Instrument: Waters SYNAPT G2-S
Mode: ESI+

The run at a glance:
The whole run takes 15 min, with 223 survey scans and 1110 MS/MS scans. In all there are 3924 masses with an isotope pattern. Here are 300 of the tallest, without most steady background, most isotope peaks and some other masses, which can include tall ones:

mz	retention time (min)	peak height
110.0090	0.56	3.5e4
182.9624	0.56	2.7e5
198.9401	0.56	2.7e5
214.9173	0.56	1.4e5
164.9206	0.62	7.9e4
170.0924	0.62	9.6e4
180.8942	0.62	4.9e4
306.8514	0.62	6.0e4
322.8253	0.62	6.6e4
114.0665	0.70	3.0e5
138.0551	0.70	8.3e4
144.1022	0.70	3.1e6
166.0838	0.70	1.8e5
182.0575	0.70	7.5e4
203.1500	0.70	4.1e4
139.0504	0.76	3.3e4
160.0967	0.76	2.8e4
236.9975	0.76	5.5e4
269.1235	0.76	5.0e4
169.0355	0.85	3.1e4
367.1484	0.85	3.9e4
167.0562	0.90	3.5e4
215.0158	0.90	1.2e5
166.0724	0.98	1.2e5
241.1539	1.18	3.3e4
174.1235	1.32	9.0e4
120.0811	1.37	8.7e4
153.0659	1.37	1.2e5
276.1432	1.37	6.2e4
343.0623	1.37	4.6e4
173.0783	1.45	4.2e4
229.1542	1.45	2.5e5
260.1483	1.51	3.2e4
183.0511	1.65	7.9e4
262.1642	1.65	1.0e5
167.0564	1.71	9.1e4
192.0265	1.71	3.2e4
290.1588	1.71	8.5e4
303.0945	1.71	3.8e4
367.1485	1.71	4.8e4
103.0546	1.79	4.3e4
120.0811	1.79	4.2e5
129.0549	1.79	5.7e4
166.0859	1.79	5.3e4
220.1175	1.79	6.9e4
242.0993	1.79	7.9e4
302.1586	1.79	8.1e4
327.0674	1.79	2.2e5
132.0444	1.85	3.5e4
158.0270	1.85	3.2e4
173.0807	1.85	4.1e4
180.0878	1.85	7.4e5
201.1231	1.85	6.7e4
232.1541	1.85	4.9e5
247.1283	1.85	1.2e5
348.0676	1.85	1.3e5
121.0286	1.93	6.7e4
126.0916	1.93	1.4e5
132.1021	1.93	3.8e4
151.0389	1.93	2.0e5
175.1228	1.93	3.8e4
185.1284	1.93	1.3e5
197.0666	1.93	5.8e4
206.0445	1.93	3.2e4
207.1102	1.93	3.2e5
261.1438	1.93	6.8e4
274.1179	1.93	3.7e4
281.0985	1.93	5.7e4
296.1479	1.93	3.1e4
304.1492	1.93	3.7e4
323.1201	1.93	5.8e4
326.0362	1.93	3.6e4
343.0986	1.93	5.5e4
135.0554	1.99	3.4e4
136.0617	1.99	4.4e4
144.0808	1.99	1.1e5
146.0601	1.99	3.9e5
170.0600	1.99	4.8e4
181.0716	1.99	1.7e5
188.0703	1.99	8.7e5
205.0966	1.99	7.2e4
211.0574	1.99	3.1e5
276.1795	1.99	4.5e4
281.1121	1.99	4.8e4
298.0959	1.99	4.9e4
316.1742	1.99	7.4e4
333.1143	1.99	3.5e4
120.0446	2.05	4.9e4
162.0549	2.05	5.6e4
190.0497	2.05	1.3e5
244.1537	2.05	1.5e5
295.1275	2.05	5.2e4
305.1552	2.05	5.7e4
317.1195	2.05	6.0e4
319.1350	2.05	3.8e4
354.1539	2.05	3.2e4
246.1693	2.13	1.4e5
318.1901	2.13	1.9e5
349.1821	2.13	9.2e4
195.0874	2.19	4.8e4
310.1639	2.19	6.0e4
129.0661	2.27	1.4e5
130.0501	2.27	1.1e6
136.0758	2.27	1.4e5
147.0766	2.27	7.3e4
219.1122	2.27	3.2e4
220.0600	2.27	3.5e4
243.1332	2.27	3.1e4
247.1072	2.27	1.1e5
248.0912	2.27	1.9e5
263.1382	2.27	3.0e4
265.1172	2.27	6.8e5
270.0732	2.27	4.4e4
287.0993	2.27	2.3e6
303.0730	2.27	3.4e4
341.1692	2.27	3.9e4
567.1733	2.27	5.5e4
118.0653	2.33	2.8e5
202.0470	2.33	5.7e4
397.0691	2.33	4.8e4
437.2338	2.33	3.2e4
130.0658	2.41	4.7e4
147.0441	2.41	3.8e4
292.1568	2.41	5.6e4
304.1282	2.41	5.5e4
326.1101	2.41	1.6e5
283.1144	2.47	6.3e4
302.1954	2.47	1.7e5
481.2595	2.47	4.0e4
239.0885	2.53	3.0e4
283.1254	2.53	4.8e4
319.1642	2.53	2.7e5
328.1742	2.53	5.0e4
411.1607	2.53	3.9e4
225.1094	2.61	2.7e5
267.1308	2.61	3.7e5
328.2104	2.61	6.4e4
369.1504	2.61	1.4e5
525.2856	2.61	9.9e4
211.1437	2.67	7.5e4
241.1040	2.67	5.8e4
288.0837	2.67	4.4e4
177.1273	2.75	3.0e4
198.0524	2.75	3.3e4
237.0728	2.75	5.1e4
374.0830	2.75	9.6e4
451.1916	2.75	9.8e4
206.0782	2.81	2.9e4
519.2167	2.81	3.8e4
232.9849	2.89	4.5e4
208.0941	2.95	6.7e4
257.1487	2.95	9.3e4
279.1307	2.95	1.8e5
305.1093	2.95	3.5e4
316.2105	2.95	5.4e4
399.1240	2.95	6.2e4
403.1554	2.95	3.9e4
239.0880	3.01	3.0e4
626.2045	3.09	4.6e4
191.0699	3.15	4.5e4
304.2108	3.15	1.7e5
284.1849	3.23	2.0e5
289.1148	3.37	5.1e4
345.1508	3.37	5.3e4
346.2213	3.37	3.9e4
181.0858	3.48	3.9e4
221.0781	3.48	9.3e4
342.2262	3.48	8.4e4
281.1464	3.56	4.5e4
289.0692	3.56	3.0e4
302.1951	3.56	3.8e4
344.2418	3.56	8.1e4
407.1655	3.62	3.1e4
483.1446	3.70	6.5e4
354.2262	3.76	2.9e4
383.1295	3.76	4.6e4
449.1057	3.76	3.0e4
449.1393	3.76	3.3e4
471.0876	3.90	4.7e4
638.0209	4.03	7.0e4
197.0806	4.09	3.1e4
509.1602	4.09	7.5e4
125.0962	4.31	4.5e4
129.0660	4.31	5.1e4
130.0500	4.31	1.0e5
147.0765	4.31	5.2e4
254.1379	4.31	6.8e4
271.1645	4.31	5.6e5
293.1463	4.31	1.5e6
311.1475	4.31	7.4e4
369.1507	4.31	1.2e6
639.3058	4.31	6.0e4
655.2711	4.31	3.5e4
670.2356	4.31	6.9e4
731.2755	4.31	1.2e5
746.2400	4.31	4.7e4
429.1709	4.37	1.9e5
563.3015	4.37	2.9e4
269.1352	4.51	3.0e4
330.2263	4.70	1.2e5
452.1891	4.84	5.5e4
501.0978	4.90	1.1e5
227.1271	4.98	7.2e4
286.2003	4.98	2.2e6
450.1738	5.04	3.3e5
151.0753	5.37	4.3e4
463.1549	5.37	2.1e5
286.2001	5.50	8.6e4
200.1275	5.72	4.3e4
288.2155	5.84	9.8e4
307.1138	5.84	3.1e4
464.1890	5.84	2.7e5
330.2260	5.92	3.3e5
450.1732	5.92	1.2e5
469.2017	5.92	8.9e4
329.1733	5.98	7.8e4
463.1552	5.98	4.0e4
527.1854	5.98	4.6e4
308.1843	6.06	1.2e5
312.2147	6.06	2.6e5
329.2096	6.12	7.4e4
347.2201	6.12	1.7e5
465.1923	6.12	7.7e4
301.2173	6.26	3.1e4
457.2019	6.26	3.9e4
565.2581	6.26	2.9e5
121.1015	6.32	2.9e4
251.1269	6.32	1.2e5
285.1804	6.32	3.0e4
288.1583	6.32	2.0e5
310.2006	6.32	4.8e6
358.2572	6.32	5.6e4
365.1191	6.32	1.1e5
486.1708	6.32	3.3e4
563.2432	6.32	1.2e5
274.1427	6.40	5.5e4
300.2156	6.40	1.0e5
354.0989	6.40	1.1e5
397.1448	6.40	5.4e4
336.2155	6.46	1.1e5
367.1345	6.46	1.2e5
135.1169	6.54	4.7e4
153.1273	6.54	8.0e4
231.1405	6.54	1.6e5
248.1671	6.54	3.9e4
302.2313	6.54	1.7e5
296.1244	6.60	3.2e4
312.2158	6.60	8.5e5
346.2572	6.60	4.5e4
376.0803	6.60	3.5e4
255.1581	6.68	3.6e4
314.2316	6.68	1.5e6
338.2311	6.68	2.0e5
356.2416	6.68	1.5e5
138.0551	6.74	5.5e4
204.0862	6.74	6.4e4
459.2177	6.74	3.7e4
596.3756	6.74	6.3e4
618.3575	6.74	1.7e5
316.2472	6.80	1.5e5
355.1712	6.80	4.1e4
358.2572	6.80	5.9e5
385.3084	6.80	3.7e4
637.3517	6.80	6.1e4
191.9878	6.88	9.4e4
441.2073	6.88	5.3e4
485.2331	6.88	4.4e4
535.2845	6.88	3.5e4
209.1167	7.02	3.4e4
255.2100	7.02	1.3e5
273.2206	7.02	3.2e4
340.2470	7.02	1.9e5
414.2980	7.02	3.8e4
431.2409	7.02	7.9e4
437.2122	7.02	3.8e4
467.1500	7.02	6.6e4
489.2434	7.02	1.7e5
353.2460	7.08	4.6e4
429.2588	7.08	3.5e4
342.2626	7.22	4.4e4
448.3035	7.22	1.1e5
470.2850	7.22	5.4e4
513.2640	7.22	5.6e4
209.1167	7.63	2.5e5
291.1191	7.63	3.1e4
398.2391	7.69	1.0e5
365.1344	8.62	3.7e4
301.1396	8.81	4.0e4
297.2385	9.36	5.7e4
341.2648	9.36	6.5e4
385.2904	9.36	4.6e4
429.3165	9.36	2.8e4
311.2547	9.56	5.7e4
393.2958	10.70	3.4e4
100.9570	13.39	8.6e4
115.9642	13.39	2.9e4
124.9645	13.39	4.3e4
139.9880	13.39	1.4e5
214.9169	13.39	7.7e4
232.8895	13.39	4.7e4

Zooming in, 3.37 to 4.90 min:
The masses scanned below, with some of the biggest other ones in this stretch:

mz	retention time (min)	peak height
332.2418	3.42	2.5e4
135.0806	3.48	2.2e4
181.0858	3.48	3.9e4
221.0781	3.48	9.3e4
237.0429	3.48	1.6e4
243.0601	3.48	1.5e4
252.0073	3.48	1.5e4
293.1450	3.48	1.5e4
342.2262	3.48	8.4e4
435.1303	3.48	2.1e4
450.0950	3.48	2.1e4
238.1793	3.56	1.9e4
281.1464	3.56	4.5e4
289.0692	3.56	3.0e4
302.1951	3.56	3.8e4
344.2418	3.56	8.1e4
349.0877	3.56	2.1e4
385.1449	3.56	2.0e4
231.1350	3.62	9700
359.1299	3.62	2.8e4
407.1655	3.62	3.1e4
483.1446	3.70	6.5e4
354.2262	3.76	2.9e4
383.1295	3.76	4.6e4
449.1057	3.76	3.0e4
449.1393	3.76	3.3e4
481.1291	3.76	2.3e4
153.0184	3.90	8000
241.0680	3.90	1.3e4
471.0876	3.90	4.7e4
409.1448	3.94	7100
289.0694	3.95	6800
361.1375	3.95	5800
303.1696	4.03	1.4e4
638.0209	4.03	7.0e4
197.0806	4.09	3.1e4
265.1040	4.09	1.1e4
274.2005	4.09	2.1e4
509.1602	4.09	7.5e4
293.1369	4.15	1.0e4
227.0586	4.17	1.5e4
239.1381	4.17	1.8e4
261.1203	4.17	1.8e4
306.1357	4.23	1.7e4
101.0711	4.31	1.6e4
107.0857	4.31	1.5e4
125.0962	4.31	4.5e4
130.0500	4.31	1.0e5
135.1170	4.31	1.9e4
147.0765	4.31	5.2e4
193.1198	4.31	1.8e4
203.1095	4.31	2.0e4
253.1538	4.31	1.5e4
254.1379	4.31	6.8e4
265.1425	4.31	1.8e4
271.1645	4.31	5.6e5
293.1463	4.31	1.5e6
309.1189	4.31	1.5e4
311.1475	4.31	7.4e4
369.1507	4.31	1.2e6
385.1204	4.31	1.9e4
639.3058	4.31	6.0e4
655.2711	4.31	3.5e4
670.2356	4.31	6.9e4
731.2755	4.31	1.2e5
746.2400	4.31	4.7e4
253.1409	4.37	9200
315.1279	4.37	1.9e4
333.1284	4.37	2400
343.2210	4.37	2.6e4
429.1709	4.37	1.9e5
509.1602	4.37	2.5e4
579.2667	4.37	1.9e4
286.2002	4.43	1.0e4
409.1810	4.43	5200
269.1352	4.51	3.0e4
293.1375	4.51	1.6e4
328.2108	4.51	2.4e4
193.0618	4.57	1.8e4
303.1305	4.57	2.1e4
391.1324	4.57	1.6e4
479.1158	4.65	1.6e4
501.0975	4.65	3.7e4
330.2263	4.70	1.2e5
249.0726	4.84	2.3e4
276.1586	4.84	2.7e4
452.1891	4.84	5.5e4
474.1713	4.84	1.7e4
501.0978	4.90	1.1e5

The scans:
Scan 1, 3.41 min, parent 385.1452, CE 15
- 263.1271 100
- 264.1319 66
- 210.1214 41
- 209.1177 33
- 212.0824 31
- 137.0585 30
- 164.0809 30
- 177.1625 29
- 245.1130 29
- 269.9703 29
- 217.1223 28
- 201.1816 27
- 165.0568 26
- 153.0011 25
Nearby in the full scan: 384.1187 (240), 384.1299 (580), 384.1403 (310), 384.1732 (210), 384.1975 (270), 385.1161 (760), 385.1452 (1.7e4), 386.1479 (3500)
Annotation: Ion formula C16H26NaO9+; adduct and structure open. A better scan would help confirm this.

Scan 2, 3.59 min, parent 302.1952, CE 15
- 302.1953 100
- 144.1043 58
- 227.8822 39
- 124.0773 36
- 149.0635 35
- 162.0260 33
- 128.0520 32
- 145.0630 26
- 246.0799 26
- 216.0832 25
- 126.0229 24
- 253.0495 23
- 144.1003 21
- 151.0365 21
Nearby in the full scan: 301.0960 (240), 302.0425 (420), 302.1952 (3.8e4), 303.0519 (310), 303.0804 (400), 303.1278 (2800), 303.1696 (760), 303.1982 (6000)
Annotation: Best ion formula, uncertain: C15H28NO5+. This ion alone may not settle the call. Some main peaks are unassigned, so the spectrum may be mixed.

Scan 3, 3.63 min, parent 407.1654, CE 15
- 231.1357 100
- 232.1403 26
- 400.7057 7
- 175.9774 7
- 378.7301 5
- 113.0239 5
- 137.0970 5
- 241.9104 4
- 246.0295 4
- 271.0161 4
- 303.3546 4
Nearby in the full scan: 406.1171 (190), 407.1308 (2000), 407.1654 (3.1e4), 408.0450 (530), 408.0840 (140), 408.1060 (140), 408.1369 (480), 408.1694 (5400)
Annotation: Mass differences fit C6H8O6 to 231.1357. Low-mass fragments fit 113.0239 C5H5O3+. Formula: undetermined. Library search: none.

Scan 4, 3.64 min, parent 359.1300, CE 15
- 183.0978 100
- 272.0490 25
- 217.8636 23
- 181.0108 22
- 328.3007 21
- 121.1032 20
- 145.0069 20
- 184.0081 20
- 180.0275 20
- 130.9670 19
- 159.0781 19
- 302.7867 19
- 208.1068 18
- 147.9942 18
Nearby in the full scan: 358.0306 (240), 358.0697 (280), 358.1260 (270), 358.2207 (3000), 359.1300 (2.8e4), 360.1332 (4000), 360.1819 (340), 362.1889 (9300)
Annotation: Mass differences fit C6H8O6 to 183.0978. Formula: undetermined. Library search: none.

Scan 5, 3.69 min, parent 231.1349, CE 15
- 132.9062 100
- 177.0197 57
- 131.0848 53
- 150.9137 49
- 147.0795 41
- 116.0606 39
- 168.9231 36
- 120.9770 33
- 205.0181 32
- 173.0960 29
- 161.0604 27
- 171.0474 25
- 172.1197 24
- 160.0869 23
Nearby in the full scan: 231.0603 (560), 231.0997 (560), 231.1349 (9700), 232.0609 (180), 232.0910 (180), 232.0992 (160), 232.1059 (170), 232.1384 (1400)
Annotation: Formula: undetermined. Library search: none.

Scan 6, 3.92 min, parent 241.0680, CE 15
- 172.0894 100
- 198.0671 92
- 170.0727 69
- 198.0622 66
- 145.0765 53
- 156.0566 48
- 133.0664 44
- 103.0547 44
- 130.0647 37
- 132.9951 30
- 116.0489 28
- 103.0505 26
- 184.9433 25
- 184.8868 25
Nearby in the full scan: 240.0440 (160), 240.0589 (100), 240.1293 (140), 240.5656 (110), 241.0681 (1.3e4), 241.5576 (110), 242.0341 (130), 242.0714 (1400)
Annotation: Mass differences fit HNCO to 198.0622. Low-mass fragments fit 103.0547 C8H7+. Formula: undetermined. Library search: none.

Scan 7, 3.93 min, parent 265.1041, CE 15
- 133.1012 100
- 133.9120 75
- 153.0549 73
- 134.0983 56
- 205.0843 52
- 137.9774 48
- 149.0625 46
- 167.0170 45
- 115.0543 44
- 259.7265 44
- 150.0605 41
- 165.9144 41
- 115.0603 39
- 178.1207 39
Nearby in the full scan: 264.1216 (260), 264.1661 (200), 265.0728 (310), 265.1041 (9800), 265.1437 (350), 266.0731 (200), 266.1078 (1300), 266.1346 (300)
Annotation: Mass differences fit C2H4O2 to 205.0843. Low-mass fragments fit 133.1012 C10H13+, 115.0543 C9H7+. Formula: undetermined. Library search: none.

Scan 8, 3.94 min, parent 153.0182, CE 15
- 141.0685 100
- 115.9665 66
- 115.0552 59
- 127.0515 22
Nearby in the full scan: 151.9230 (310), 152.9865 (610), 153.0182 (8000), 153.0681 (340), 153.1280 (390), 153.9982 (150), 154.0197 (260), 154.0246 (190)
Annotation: Best ion formula, uncertain: C7H5O4+. May be an in-source fragment. Some main peaks are unassigned, so the spectrum may be mixed.

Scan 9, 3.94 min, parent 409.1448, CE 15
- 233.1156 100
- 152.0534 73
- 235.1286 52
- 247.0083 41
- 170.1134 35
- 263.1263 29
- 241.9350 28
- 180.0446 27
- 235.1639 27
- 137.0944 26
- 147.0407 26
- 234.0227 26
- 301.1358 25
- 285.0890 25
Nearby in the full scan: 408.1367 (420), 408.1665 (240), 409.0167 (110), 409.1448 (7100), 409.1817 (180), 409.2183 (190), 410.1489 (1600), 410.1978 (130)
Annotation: Mass differences fit C6H8O6 to 233.1156. Formula: undetermined. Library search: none.

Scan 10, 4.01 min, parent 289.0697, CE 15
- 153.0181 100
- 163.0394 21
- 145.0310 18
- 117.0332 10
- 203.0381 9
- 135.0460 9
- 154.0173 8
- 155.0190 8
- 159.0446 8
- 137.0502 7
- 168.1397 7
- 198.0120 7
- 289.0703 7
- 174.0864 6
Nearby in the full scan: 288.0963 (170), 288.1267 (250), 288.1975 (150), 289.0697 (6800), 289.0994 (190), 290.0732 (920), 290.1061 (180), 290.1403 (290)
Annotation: Ion formula C15H13O6+; adduct and structure open. Likely class: Flavonoids.
Possible structures for C15H12O6 [M+H]+ (probability):
- Eriodictyol, O=C1CC(c2ccc(O)c(O)c2)Oc2cc(O)cc(O)c21: 0.07
- O=C1CC(c2ccc(O)c(O)c2)Oc2ccc(O)c(O)c21: 0.03
- none of these: 0.90

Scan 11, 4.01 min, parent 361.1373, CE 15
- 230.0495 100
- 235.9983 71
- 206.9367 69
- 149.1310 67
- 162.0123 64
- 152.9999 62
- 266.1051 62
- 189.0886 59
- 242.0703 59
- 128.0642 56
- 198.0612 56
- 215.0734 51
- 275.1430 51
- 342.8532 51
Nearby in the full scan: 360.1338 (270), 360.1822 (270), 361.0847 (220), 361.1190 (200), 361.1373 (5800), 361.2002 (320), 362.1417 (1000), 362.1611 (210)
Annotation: Best ion formula, uncertain: C18H21N2O6+. A better scan would help confirm this.

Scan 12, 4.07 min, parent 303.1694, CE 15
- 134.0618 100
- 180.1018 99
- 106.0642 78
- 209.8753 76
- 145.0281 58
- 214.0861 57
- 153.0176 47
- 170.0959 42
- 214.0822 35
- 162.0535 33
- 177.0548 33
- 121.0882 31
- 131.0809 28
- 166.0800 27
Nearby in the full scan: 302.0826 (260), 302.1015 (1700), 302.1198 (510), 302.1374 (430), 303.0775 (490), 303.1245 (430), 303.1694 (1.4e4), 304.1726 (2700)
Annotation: Best ion formula, uncertain: C17H23N2O3+. A better scan would help confirm this.

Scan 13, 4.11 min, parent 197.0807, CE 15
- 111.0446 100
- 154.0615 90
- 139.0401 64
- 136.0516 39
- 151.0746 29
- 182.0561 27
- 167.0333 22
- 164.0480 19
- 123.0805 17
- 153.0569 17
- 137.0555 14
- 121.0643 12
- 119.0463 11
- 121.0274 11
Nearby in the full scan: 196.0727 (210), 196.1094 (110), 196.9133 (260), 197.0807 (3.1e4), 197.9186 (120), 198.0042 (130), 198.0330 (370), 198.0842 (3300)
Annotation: Mass differences fit CH2O2 to 151.0746, C2H2O3 to 123.0805. Ion formula C10H13O4+; adduct and structure open. A better scan would help confirm this.

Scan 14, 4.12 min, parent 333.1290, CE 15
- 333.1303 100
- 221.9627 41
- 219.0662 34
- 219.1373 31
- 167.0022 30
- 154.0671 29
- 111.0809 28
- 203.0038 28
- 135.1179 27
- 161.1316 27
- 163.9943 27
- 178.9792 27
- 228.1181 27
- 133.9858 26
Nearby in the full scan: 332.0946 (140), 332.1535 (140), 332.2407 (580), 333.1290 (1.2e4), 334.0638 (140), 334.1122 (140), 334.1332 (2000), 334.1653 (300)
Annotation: Best ion formula, uncertain: C16H22NaO6+. May be an in-source fragment. Some main peaks are unassigned, so the spectrum may be mixed.

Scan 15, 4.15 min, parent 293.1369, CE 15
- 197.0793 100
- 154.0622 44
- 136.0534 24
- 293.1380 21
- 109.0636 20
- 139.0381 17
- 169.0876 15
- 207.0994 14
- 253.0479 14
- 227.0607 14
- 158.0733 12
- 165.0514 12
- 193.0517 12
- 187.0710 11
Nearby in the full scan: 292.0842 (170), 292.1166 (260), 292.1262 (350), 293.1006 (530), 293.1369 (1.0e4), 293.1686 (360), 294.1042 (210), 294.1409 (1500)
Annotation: Best ion formula, uncertain: C16H21O5+. A better scan would help confirm this.

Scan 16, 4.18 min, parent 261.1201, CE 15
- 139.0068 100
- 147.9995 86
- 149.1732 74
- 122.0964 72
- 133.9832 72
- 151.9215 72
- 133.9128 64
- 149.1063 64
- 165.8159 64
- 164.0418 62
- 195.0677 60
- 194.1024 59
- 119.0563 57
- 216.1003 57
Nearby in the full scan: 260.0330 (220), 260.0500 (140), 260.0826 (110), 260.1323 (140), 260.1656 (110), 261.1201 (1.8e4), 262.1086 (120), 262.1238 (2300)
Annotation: Mass differences fit CH3NO to 216.1003. Best ion formula, uncertain: C12H18N2NaO3+. This ion alone may not settle the call. Some main peaks are unassigned, so the spectrum may be mixed.

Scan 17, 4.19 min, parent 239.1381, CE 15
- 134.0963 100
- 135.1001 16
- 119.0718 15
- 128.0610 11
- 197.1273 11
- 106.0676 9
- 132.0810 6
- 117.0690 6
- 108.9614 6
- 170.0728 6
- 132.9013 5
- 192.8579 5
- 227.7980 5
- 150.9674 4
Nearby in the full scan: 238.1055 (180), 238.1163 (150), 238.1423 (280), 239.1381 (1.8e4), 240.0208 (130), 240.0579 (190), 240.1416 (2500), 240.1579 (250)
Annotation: Mass differences fit C2H2O to 197.1273. Likely formula C12H18N2O3 ([M+H]+, ion C12H19N2O3+). Likely class: Carboxylic acids and derivatives. A better scan would help confirm this.
Possible structures for C12H18N2O3 [M+H]+ (probability):
- CC(=O)NC(CCCCn1cccc1)C(=O)O (in silico): 0.19
- none of these: 0.81

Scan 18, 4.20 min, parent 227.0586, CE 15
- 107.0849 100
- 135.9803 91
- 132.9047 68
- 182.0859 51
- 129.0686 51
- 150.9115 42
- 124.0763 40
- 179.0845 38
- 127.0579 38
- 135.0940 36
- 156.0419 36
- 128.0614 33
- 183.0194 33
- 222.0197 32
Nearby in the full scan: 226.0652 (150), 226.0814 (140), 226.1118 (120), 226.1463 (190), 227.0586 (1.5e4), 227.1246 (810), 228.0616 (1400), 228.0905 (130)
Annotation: Best ion formula, uncertain: C8H11N4O2S+. A better scan would help confirm this. Some main peaks are unassigned, so the spectrum may be mixed.

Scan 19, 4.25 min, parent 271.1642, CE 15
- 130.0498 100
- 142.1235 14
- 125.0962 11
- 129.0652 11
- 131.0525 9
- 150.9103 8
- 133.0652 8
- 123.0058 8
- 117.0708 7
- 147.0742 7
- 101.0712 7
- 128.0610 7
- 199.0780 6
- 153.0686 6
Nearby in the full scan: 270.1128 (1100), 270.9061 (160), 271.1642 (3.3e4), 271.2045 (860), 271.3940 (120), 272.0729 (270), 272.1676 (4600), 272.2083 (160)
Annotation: Mass differences fit C5H7NO3 to 142.1235. Likely formula C13H22N2O4 ([M+H]+, ion C13H23N2O4+).

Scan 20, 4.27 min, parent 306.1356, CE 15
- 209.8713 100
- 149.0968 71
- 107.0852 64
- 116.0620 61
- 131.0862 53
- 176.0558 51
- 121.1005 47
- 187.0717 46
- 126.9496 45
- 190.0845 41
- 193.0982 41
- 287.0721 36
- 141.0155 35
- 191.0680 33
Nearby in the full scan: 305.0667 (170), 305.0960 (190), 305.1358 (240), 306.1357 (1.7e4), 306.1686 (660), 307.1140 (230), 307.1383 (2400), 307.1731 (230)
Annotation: Low-mass fragments fit 131.0862 C10H11+. Formula: undetermined. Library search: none.

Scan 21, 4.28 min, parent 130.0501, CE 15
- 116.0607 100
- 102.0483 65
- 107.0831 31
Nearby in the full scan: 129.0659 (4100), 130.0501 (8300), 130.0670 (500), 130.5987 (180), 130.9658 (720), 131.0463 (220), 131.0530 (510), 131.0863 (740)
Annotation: Elutes with scan 19, which has this ion among its fragments, so it may be a piece broken off in the ion source. From this scan alone: Best ion formula, uncertain: C5H8NO3+. Some main peaks are unassigned, so the spectrum may be mixed.

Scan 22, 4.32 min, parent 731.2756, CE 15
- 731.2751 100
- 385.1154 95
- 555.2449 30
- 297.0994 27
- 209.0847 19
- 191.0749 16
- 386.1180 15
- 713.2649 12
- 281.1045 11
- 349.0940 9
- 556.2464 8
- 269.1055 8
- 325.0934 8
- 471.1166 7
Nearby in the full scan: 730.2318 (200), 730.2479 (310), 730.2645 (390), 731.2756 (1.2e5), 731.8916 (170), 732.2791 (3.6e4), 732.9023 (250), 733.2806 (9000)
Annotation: Mass differences fit H2O to 713.2649, C6H8O6 to 555.2449. Candidate ion formulas, none certain: C39H44N2O10P+, score 0.18. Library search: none.

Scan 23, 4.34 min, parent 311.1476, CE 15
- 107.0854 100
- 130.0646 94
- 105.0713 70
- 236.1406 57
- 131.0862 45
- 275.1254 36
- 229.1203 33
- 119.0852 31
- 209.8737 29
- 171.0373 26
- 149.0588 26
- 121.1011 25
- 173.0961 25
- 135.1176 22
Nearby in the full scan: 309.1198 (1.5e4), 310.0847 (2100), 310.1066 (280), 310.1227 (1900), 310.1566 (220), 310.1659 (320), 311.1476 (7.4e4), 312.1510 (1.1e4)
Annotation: Mass differences fit 2 H2O to 275.1254, C6H8O6 to 135.1176, C6H12O6 to 131.0862. Best ion formula, uncertain: C16H23O6+.

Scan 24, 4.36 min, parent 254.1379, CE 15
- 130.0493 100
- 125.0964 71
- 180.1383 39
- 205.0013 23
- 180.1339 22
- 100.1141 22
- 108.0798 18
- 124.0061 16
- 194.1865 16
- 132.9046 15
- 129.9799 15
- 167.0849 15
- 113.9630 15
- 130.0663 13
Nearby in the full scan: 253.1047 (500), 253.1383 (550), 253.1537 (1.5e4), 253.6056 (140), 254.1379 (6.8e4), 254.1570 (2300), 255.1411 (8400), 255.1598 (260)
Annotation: Mass differences fit C2H2O3 to 180.1383, C5H7NO3 to 125.0964, C6H10O4 to 108.0798. Best ion formula, uncertain: C13H20NO4+. This ion alone may not settle the call.

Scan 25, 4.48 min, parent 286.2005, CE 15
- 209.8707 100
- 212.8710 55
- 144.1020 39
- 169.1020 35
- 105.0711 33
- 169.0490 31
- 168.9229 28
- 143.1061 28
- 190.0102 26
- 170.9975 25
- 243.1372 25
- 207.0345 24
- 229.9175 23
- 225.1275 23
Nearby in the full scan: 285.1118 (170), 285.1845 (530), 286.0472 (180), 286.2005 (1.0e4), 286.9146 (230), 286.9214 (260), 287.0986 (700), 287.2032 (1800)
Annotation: Formula: undetermined. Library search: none.

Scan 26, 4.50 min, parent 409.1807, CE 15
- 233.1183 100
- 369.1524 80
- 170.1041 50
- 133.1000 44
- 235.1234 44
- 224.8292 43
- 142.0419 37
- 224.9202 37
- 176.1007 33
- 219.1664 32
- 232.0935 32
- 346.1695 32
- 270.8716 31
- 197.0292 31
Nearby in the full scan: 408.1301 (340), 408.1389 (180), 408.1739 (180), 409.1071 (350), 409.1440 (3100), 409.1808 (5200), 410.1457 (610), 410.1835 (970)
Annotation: Ion formula C19H30NaO8+; adduct and structure open. A better scan would help confirm this.

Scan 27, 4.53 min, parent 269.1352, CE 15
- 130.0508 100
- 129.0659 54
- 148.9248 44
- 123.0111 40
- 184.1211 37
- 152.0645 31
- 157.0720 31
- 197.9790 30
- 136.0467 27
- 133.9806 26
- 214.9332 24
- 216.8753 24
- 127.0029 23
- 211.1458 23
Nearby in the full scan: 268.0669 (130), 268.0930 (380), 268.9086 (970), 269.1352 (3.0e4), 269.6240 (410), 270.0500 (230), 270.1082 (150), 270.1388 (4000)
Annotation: Formula: undetermined. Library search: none.

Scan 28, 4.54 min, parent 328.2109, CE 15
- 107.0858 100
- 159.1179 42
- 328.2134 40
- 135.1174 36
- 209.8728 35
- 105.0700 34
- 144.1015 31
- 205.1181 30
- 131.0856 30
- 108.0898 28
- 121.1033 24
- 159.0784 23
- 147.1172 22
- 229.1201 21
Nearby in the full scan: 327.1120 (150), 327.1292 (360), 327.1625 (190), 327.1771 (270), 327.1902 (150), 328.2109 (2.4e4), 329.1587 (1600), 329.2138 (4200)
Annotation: Best ion formula, uncertain: C17H30NO5+. The call may need more than this one scan.

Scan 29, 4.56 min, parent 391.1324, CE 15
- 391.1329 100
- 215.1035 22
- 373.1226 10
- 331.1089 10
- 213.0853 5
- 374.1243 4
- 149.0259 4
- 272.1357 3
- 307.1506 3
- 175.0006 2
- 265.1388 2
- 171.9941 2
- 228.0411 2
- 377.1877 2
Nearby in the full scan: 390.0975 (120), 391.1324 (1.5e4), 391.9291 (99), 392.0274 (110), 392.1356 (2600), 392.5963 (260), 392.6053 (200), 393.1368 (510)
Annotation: Mass differences fit H2O to 373.1226. Formula: undetermined. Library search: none.

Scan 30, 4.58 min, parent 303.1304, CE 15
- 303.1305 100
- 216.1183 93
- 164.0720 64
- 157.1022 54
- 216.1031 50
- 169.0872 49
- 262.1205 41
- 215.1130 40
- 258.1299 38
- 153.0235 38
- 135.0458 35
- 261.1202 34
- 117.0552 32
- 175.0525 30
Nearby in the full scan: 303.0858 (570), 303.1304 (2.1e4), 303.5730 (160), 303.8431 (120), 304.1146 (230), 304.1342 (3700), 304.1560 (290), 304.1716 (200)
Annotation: Mass differences fit C2H2O to 261.1202. Best ion formula, uncertain: C14H20N2NaO4+. This ion alone may not settle the call.

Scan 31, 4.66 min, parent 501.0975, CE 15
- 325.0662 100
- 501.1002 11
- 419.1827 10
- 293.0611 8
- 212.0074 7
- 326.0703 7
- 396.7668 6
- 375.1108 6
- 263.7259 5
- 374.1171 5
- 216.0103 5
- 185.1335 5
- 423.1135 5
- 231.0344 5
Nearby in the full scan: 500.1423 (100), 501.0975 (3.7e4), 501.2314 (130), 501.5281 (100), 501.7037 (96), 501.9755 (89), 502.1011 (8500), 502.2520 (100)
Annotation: Mass differences fit C6H8O6 to 325.0662. Best ion formula, uncertain: C22H22NaO12+. A better scan would help confirm this.

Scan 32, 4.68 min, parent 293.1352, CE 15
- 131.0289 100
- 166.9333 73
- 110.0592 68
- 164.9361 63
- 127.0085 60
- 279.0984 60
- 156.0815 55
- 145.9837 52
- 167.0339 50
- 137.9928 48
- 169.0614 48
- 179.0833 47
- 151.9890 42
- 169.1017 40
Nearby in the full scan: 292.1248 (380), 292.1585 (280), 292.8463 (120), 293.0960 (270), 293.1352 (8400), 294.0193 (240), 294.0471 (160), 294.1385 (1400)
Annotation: Low-mass fragments fit 169.1017 C13H13+, 156.0815 C11H10N+. Formula: undetermined. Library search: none.

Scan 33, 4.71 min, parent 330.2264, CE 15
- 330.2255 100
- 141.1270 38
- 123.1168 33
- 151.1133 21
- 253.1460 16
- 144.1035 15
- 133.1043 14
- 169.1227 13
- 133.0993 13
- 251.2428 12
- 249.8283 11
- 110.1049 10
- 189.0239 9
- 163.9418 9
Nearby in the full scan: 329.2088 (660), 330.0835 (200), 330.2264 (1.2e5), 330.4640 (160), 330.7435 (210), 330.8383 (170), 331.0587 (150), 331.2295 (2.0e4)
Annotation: Fragment formulas: 141.1270 C9H17O+, 123.1168 C9H15+. Best ion formula, uncertain: C17H32NO5+.

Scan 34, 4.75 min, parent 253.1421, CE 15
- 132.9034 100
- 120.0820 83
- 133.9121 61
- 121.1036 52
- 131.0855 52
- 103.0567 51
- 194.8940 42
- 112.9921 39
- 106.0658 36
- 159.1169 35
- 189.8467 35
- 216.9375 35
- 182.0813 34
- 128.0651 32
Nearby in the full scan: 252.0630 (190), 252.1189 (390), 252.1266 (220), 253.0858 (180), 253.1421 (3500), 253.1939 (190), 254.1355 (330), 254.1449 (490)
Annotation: Low-mass fragments fit 159.1169 C12H15+, 131.0855 C10H11+, 120.0820 C8H10N+, 106.0658 C7H8N+. Formula: undetermined. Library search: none.

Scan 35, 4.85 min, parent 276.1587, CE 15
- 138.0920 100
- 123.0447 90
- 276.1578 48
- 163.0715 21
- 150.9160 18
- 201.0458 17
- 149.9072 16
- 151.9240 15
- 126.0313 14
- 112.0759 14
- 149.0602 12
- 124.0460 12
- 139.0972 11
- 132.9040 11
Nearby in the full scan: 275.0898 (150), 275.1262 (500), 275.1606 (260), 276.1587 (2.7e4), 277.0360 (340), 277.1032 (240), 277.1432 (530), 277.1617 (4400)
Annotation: Likely formula C16H21NO3 ([M+H]+, ion C16H22NO3+).

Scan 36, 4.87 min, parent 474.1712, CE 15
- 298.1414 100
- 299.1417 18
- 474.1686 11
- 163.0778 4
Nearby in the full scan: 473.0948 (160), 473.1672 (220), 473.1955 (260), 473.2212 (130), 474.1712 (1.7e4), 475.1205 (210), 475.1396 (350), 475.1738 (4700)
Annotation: Mass differences fit C6H8O6 to 298.1414. Likely formula C22H29NO9 ([M+Na]+, ion C22H29NNaO9+). Likely class: Organooxygen compounds. This ion alone may not settle the call.

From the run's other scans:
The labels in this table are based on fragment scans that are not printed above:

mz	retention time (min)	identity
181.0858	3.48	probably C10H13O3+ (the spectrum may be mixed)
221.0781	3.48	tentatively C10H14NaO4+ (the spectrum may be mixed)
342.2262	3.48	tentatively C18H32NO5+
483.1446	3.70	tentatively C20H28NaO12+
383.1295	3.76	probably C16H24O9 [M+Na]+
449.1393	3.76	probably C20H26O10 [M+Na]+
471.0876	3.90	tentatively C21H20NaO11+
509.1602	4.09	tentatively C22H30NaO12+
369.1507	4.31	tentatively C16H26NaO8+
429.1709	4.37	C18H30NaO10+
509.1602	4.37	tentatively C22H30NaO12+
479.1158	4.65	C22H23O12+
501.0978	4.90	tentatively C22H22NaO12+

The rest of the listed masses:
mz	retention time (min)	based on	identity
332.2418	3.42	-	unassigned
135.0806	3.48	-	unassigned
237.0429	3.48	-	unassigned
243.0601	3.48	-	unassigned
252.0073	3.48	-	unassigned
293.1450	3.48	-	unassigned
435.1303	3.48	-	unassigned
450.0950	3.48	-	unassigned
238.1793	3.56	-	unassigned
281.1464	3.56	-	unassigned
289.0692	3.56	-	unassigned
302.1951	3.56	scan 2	tentatively C15H28NO5+ (the spectrum may be mixed)
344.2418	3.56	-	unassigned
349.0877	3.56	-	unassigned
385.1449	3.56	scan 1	probably C16H26NaO9+
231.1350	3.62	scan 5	unassigned
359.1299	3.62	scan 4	unassigned
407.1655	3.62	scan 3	unassigned
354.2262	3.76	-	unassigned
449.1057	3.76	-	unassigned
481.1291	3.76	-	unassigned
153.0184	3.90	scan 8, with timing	C7H5O4+, probably an in-source fragment of the molecule that gives 289.0694 (C15H13O6+)
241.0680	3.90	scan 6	unassigned
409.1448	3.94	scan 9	unassigned
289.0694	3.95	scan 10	C15H13O6+
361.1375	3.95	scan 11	tentatively C18H21N2O6+
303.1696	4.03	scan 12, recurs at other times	tentatively C17H23N2O3+ (perhaps background, or a peak's tail)
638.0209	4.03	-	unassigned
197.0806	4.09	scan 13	probably C10H13O4+
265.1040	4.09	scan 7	unassigned
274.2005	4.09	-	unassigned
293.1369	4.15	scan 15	tentatively C16H21O5+
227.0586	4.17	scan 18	tentatively C8H11N4O2S+ (the spectrum may be mixed)
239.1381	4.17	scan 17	probably C12H18N2O3 [M+H]+
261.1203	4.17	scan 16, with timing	probably [M+Na]+ of the molecule that gives 239.1381 (C12H18N2O3)
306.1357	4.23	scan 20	unassigned
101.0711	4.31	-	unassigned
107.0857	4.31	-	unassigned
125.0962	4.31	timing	probably an in-source fragment of the molecule that gives 271.1645 (C13H22N2O4)
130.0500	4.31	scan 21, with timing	C5H8NO3+, probably an in-source fragment of the molecule that gives 271.1645 (C13H22N2O4)
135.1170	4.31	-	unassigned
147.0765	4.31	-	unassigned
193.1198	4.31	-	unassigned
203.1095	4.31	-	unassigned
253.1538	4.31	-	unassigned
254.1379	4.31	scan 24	tentatively C13H20NO4+
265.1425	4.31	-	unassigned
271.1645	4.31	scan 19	probably C13H22N2O4 [M+H]+
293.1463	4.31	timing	probably [M+Na]+ of the molecule that gives 271.1645 (C13H22N2O4)
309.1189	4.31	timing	probably [M+K]+ of the molecule that gives 271.1645 (C13H22N2O4)
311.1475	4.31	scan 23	tentatively C16H23O6+
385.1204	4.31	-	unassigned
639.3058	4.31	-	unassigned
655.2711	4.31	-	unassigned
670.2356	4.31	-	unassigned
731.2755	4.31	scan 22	unassigned
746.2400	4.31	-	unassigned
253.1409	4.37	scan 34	unassigned
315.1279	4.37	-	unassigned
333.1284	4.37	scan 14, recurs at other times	tentatively C16H22NaO6+ (the spectrum may be mixed) (perhaps background, or a peak's tail)
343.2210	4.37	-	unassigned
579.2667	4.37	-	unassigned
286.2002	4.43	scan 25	unassigned
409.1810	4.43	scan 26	probably C19H30NaO8+
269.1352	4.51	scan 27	unassigned
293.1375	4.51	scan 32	unassigned
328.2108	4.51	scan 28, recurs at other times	tentatively C17H30NO5+ (perhaps background, or a peak's tail)
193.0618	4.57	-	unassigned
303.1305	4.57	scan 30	tentatively C14H20N2NaO4+
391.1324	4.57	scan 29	unassigned
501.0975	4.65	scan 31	tentatively C22H22NaO12+
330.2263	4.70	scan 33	tentatively C17H32NO5+
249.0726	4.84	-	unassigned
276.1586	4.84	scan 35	probably C16H21NO3 [M+H]+
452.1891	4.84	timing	probably [M+H]+ of the molecule that gives 474.1713 (C22H29NO9)
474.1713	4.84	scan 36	probably C22H29NO9 [M+Na]+

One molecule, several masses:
- At 4.17 min, 2 masses probably come from one molecule, C12H18N2O3: 239.1381 [M+H]+ and 261.1203 [M+Na]+.
- At 4.31 min, 5 masses probably come from one molecule, C13H22N2O4: 271.1645 [M+H]+, 293.1463 [M+Na]+, 309.1189 [M+K]+, 125.0962 fragment and 130.0500 fragment.
- At 4.84 min, 2 masses probably come from one molecule, C22H29NO9: 474.1713 [M+Na]+ and 452.1891 [M+H]+.